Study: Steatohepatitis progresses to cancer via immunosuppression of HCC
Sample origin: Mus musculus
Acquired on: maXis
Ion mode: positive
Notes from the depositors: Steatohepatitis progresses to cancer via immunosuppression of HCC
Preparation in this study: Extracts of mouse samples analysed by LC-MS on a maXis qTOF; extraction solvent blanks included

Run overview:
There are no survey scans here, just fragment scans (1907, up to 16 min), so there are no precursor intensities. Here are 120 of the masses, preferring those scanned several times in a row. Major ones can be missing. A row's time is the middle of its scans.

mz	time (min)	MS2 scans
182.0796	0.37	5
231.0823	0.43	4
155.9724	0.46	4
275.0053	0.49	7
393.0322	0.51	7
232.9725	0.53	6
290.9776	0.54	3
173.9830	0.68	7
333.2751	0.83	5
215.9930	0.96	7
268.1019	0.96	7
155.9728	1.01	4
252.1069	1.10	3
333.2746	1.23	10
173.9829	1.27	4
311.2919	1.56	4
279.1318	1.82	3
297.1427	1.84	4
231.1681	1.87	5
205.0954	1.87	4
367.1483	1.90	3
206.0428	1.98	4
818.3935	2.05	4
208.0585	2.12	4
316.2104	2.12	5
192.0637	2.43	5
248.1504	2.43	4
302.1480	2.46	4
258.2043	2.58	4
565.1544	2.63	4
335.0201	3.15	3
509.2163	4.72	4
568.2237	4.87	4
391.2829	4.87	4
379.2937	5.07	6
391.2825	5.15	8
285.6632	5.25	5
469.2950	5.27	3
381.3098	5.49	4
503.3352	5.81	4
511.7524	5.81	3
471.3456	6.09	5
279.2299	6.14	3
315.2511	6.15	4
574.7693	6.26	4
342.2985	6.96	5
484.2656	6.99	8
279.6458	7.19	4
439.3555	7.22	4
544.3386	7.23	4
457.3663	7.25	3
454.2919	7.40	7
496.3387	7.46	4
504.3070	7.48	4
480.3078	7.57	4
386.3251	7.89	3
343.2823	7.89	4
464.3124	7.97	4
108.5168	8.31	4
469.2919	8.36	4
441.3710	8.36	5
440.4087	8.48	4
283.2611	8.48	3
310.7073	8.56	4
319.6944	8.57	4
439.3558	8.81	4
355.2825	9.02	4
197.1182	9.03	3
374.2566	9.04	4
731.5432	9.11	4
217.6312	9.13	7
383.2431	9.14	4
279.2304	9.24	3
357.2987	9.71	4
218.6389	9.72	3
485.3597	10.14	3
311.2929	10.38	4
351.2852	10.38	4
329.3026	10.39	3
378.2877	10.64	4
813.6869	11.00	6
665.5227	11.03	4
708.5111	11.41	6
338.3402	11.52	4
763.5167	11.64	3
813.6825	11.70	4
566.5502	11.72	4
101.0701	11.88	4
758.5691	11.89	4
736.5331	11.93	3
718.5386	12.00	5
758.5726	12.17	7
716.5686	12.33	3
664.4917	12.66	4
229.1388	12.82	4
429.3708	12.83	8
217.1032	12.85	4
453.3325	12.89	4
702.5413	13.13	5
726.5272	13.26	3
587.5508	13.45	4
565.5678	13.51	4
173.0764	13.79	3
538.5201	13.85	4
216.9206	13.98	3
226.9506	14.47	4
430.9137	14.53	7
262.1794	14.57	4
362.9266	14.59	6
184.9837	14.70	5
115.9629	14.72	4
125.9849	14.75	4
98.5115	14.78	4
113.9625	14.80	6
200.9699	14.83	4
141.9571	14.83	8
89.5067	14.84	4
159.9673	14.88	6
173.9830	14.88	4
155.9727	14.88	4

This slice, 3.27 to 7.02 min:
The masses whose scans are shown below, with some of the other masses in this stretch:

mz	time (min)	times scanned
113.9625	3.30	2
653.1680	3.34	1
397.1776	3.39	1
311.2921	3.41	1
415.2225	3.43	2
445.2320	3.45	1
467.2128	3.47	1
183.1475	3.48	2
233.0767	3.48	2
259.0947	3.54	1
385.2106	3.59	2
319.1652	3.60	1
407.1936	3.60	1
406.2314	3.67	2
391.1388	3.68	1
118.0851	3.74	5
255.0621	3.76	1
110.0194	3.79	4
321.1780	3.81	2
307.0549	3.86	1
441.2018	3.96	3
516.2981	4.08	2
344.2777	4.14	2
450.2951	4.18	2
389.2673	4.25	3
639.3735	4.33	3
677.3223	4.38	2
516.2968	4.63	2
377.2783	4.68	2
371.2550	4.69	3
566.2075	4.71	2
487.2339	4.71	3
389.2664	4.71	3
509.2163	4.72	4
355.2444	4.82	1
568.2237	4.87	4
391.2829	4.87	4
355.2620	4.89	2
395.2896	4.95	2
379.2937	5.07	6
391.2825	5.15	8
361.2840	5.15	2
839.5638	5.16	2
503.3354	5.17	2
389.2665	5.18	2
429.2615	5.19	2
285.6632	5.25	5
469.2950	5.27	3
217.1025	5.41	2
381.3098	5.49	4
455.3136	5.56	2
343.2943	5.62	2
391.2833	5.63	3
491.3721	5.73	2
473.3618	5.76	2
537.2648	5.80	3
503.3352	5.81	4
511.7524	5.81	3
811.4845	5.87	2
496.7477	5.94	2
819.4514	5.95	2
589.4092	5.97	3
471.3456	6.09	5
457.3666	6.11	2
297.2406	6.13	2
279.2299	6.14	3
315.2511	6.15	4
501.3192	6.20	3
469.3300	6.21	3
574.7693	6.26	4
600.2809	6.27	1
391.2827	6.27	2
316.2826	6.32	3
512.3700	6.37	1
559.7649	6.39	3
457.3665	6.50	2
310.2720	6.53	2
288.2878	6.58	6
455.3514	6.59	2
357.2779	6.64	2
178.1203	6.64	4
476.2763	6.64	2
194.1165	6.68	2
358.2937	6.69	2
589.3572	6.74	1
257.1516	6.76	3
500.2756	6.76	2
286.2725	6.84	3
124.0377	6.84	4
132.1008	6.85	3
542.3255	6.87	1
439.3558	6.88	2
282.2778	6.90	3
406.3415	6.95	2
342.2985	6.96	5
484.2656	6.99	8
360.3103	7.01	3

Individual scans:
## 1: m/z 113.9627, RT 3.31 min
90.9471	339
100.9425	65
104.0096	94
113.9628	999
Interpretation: Likely inorganic or metal-containing ion. A better scan would help confirm this.

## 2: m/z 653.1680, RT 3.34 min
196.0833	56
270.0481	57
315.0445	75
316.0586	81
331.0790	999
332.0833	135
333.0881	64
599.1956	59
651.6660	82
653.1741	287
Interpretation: Best ion formula, uncertain: C29H33O17+.
Peak formulas, by exact mass: 331.0790 C17H15O7+; 653.1741 C29H33O17+ precursor
Chance of each structure for C29H32O17 [M+H]+: COc1cc(-c2cc(=O)c3c(O)cc(OC4OC(C(=O)O)C(OC5OC(C)C(O)C(O)C5O)C(O)C4O)cc3o2)cc(OC)c1O (19%); Tricin 7-[rhamnosyl-(1->2)-galacturonide], COc1cc(-c2cc(=O)c3c(O)cc(OC4OC(C(=O)O)C(O)C(O)C4OC4OC(C)C(O)C(O)C4O)cc3o2)cc(OC)c1O (14%); something else (67%)

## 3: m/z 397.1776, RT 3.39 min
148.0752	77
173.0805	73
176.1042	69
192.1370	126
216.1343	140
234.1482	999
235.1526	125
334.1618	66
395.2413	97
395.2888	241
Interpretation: Best ion formula, uncertain: C19H29N2O5S+. A better scan would help confirm this.
Peak formulas, by exact mass: 148.0752 C9H10NO+; 173.0805 C8H13O4+; 192.1370 C12H18NO+; 234.1482 C14H20NO2+ (loss of C5H9NO3S); 334.1618 C18H24NO5+ (loss of CH5NS)

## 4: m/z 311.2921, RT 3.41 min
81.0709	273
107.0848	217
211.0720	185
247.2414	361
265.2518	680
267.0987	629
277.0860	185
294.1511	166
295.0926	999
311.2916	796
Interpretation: Best ion formula, uncertain: C20H39O2+. A better scan would help confirm this. Some main peaks are unassigned, so the spectrum may be mixed.

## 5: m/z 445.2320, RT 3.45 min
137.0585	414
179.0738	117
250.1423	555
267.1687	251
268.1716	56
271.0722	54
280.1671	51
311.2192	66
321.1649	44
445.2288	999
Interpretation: C24H33N2O6+; most likely C24H32N2O6 as [M+H]+. No structure assigned.
Peak formulas, by exact mass: 137.0585 C8H9O2+; 250.1423 C14H20NO3+ (loss of C10H13NO3); 267.1687 C14H23N2O3+ (loss of C10H10O3); 271.0722 C14H11N2O4+ (loss of C10H22O2); 445.2288 C24H33N2O6+ precursor
Chance of each structure for C24H32N2O6 [M+H]+: JBIR-94, COc1cc(CCC(=O)NCCCCNC(=O)CCc2ccc(O)c(OC)c2)ccc1O (39%); COc1cc(C=NCCCCN=Cc2cc(OC)c(OC)c(OC)c2)cc(OC)c1OC (4%); something else (57%)

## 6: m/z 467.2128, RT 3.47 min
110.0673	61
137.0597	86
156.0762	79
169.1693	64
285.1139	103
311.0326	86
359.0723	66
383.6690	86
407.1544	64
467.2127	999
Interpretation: Elutes with scan 5, and the two masses fit one molecule, C24H32N2O6, as [M+H]+ there and [M+Na]+ here. So this ion is probably C24H32N2NaO6+.

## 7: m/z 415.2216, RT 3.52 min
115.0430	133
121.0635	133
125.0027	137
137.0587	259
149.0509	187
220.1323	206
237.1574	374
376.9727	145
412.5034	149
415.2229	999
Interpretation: C23H31N2O5+; most likely C23H30N2O5 as [M+H]+. No structure assigned. Class: Phenols. A better scan would help confirm this.
Peak formulas, by exact mass: 121.0635 C8H9O+; 137.0587 C8H9O2+; 220.1323 C13H18NO2+ (loss of C10H13NO3); 415.2229 C23H31N2O5+ precursor
Chance of each structure for C23H30N2O5 [M+H]+: COc1cc(CCC(=O)NCCCCNC(=O)CCc2ccc(O)cc2)ccc1O (in silico) (16%); something else (84%)

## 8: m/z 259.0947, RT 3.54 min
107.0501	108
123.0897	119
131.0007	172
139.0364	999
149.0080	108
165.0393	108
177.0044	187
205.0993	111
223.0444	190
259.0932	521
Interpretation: Best ion formula, uncertain: C15H15O4+. A better scan would help confirm this. Some main peaks are unassigned, so the spectrum may be mixed.

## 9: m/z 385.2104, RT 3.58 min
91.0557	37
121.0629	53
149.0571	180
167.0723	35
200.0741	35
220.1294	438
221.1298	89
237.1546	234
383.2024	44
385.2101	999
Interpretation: Best ion formula, uncertain: C22H29N2O4+. A better scan would help confirm this.

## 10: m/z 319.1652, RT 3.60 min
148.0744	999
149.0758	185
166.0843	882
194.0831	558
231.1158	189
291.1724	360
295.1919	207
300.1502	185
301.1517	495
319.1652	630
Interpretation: C17H23N2O4+; most likely C17H22N2O4 as [M+H]+. No structure assigned. A better scan would help confirm this.
Peak formulas, by exact mass: 148.0744 C9H10NO+ (loss of C8H13NO3); 166.0843 C9H12NO2+ (loss of C8H11NO2); 291.1724 C16H23N2O3+ (loss of CO); 301.1517 C17H21N2O3+ (loss of H2O); 319.1652 C17H23N2O4+ precursor
Chance of each structure for C17H22N2O4 [M+H]+: CCc1c(Cc2[nH]c(C(=O)O)c(C)c2CC)[nH]c(C(=O)O)c1C (10%); something else (90%)

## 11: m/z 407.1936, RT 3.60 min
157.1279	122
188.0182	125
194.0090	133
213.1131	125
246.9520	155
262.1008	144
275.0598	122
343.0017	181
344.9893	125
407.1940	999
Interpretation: Best ion formula, uncertain: C22H28N2NaO4+. Another ion of the same compound would help confirm this.

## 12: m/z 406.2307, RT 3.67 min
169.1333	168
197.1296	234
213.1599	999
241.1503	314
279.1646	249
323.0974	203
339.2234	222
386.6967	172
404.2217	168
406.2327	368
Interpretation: Best ion formula, uncertain: C21H32N3O5+. A better scan would help confirm this. Some main peaks are unassigned, so the spectrum may be mixed.

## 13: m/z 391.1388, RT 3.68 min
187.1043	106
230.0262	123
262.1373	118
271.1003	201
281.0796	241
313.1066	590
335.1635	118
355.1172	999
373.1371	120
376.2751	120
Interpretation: Best ion formula, uncertain: C20H23O8+.
Peak formulas, by exact mass: 281.0796 C17H13O4+; 313.1066 C18H17O5+ (loss of C2H6O3); 355.1172 C20H19O6+ (loss of 2 H2O)

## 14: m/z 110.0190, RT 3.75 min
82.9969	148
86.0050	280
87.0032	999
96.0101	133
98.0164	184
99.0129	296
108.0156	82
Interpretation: Likely inorganic or metal-containing ion. A better scan would help confirm this.

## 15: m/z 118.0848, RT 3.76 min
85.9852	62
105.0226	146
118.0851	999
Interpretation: Best ion formula, uncertain: C5H12NO2+. A better scan would help confirm this.

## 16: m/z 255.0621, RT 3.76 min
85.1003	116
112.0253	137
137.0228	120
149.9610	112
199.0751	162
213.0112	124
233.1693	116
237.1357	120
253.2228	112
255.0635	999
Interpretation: Best ion formula, uncertain: C15H11O4+. A better scan would help confirm this.

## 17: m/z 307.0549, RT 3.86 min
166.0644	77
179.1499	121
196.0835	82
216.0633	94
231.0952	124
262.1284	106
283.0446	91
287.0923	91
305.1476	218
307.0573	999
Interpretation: Best ion formula, uncertain: C16H12NaO5+. Another ion of the same compound would help confirm this.

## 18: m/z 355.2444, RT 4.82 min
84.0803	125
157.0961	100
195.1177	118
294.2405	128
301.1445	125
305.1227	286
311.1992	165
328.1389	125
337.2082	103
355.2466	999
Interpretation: By mass alone: 84.0803 C5H10N+. Commonly read as 84.0803 (lysine or pipecolate immonium), though other structures fit. No formula scored well. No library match.

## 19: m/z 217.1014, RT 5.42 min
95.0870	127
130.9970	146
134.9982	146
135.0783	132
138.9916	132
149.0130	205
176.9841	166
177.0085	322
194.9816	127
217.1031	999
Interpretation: By mass alone: 95.0870 C7H11+. No formula scored well. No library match.

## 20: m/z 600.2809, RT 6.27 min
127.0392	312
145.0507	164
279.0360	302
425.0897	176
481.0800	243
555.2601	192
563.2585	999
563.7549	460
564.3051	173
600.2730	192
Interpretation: Precursor loses HCl to 564.3051, CH3NO to 555.2601. No formula scored well. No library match.

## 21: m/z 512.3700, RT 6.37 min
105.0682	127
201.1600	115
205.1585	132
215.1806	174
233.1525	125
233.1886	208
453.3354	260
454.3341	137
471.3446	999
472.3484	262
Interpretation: Candidate ion formulas, none certain: C27H50N3O6+, score 0.15. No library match.

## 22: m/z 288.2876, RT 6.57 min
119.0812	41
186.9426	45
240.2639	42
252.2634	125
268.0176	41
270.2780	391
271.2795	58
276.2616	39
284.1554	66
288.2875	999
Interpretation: Composition C17H38NO2+; not identified further. A better scan would help confirm this.

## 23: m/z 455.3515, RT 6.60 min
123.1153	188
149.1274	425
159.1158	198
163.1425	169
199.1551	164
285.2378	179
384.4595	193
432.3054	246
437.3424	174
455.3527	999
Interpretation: Best ion formula, uncertain: C30H47O3+. Some main peaks are unassigned, so the spectrum may be mixed.

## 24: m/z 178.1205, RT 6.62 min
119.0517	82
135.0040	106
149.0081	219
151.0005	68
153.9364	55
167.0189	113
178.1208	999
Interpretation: Best ion formula, uncertain: C11H16NO+. A better scan would help confirm this.

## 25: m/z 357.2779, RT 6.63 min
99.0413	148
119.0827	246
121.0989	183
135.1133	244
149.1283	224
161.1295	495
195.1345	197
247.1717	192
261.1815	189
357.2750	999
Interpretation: Best ion formula, uncertain: C24H37O2+. Some main peaks are unassigned, so the spectrum may be mixed.

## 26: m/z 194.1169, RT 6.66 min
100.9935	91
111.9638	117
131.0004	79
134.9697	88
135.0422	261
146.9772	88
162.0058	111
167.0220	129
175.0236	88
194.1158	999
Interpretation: Composition C11H16NO2+; not identified further. A better scan would help confirm this.

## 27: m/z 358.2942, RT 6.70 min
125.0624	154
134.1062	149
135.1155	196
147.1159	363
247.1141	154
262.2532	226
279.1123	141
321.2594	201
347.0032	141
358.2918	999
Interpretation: Best ion formula, uncertain: C20H40NO4+. A better scan would help confirm this.

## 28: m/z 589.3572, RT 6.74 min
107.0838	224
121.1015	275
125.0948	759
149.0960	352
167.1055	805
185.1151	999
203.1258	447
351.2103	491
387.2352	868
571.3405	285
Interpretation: By mass alone: 121.1015 C9H13+. No formula scored well. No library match.

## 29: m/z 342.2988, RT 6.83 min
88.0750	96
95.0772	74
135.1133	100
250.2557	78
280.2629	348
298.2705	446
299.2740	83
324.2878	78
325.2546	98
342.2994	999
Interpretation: Best ion formula, uncertain: C20H40NO3+.

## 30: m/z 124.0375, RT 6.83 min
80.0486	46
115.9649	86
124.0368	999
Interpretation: Likely inorganic or metal-containing ion. A better scan would help confirm this.

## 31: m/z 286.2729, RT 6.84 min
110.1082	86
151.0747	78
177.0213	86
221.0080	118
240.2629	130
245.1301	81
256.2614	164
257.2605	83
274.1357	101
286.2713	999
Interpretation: Best ion formula, uncertain: C17H36NO2+.

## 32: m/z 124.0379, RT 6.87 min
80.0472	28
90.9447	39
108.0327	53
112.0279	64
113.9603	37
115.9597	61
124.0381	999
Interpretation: Composition C6H6NO2+; not identified further. A better scan would help confirm this.

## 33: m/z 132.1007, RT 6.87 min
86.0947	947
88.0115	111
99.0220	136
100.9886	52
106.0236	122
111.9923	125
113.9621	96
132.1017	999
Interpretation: C6H14NO2+; most likely C6H13NO2 as [M+H]+. No structure assigned.
Peak formulas, by exact mass: 86.0947 C5H12N+ (loss of CH2O2); 132.1017 C6H14NO2+ precursor
Chance of each structure for C6H13NO2 [M+H]+: Isoleucine, CCC(C)C(N)C(=O)O (16%); Leucine, CC(C)CC(N)C(=O)O (3%); something else (81%)

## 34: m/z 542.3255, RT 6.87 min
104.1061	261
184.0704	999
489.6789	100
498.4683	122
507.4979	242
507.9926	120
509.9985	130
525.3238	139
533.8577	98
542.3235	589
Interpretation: Composition C28H49NO7P+; not identified further.

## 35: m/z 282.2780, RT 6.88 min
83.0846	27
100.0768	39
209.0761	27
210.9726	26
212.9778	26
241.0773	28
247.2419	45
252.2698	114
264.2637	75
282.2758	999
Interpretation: Best ion formula, uncertain: C18H36NO+.

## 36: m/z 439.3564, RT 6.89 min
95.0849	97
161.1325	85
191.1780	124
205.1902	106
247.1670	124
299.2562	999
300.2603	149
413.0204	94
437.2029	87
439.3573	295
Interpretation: Composition C30H47O2+; not identified further. A better scan would help confirm this. Some main peaks are unassigned, so the spectrum may be mixed.

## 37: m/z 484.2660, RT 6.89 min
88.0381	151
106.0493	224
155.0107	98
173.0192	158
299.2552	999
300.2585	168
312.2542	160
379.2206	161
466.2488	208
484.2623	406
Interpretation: Tentatively the lipid LPS 15:0 (C21H42NO9P, [M+H]+).
Peak formulas, by exact mass: 88.0381 C3H6NO2+; 106.0493 C3H8NO3+; 155.0107 C3H8O5P+; 173.0192 C3H10O6P+; 299.2552 C18H35O3+ (loss of C3H8NO6P); 312.2542 C18H34NO3+ (loss of C3H9O6P); 484.2623 C21H43NO9P+ precursor

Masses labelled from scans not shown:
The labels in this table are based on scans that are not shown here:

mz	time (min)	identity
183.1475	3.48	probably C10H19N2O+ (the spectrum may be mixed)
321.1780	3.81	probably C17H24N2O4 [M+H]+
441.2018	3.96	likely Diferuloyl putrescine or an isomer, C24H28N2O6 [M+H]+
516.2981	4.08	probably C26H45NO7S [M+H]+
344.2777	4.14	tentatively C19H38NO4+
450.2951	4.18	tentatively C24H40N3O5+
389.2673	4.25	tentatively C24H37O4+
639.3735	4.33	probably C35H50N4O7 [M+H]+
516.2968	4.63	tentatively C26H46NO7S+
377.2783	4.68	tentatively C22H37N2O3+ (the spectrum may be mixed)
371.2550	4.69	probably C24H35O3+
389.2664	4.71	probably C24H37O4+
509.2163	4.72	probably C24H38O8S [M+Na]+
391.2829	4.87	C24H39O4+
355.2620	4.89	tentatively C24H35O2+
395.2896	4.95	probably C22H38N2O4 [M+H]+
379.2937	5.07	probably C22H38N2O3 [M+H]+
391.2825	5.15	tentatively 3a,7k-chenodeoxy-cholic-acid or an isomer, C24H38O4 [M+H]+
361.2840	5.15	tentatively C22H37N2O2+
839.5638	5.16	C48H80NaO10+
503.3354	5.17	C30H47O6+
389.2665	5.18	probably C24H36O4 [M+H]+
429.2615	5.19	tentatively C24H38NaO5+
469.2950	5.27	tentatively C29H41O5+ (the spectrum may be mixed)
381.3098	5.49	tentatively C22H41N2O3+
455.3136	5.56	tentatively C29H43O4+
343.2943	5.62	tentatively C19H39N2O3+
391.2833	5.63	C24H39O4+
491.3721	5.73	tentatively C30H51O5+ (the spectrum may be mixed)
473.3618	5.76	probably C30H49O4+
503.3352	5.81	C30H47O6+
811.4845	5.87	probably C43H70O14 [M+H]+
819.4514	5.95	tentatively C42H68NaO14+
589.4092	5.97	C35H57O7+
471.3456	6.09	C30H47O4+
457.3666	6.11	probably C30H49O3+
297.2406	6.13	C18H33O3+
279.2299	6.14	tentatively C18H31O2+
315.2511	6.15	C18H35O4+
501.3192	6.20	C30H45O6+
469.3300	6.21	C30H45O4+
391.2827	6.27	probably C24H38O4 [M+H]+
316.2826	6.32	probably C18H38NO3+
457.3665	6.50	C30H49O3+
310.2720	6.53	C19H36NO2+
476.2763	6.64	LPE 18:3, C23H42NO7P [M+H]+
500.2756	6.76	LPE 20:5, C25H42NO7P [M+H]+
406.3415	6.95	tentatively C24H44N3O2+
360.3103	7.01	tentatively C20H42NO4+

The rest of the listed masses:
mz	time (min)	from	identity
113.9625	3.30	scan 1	probably an inorganic or metal-containing ion
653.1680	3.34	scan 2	tentatively C29H33O17+
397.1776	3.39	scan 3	tentatively C19H29N2O5S+
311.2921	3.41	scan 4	tentatively C20H39O2+ (the spectrum may be mixed)
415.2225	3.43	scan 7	probably C23H30N2O5 [M+H]+
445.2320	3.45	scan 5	probably C24H32N2O6 [M+H]+
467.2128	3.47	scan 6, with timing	probably [M+Na]+ of the molecule that gives 445.2320 (C24H32N2O6)
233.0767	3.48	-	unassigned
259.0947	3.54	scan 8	tentatively C15H15O4+ (the spectrum may be mixed)
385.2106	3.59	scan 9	tentatively C22H29N2O4+
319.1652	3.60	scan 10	probably C17H22N2O4 [M+H]+
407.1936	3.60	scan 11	tentatively C22H28N2NaO4+
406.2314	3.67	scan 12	tentatively C21H32N3O5+ (the spectrum may be mixed)
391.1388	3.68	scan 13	tentatively C20H23O8+
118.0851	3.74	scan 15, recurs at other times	tentatively C5H12NO2+ (perhaps background, or a peak's tail)
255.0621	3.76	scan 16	tentatively C15H11O4+
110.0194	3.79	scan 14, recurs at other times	probably an inorganic or metal-containing ion (perhaps background, or a peak's tail)
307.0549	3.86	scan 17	tentatively C16H12NaO5+
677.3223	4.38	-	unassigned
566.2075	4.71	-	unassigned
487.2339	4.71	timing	probably [M+H]+ of the molecule that gives 509.2163 (C24H38O8S)
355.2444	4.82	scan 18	unassigned
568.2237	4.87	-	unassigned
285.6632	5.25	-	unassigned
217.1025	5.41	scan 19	unassigned
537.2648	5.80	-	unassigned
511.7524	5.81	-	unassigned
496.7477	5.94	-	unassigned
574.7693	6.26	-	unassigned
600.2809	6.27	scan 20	unassigned
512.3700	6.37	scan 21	unassigned
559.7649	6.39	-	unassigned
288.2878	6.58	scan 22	probably C17H38NO2+
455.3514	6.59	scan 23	tentatively C30H47O3+ (the spectrum may be mixed)
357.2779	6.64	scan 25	tentatively C24H37O2+ (the spectrum may be mixed)
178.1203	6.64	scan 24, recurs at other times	tentatively C11H16NO+ (perhaps background, or a peak's tail)
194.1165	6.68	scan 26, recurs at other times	probably C11H16NO2+ (perhaps background, or a peak's tail)
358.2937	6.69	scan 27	tentatively C20H40NO4+
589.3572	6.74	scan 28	unassigned
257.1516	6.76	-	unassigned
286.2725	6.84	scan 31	tentatively C17H36NO2+
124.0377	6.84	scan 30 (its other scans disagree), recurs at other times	probably an inorganic or metal-containing ion (perhaps background, or a peak's tail)
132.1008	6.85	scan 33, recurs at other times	probably C6H13NO2 [M+H]+ (perhaps background, or a peak's tail)
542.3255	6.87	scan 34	probably C28H49NO7P+
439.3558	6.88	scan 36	probably C30H47O2+ (the spectrum may be mixed)
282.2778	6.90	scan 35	tentatively C18H36NO+
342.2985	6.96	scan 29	tentatively C20H40NO3+
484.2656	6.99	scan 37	tentatively LPS 15:0, C21H42NO9P [M+H]+

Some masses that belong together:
- At 3.45 min, 2 masses probably come from one molecule, C24H32N2O6: 445.2320 [M+H]+ and 467.2128 [M+Na]+.
- At 4.72 min, 2 masses probably come from one molecule, C24H38O8S: 509.2163 [M+Na]+ and 487.2339 [M+H]+.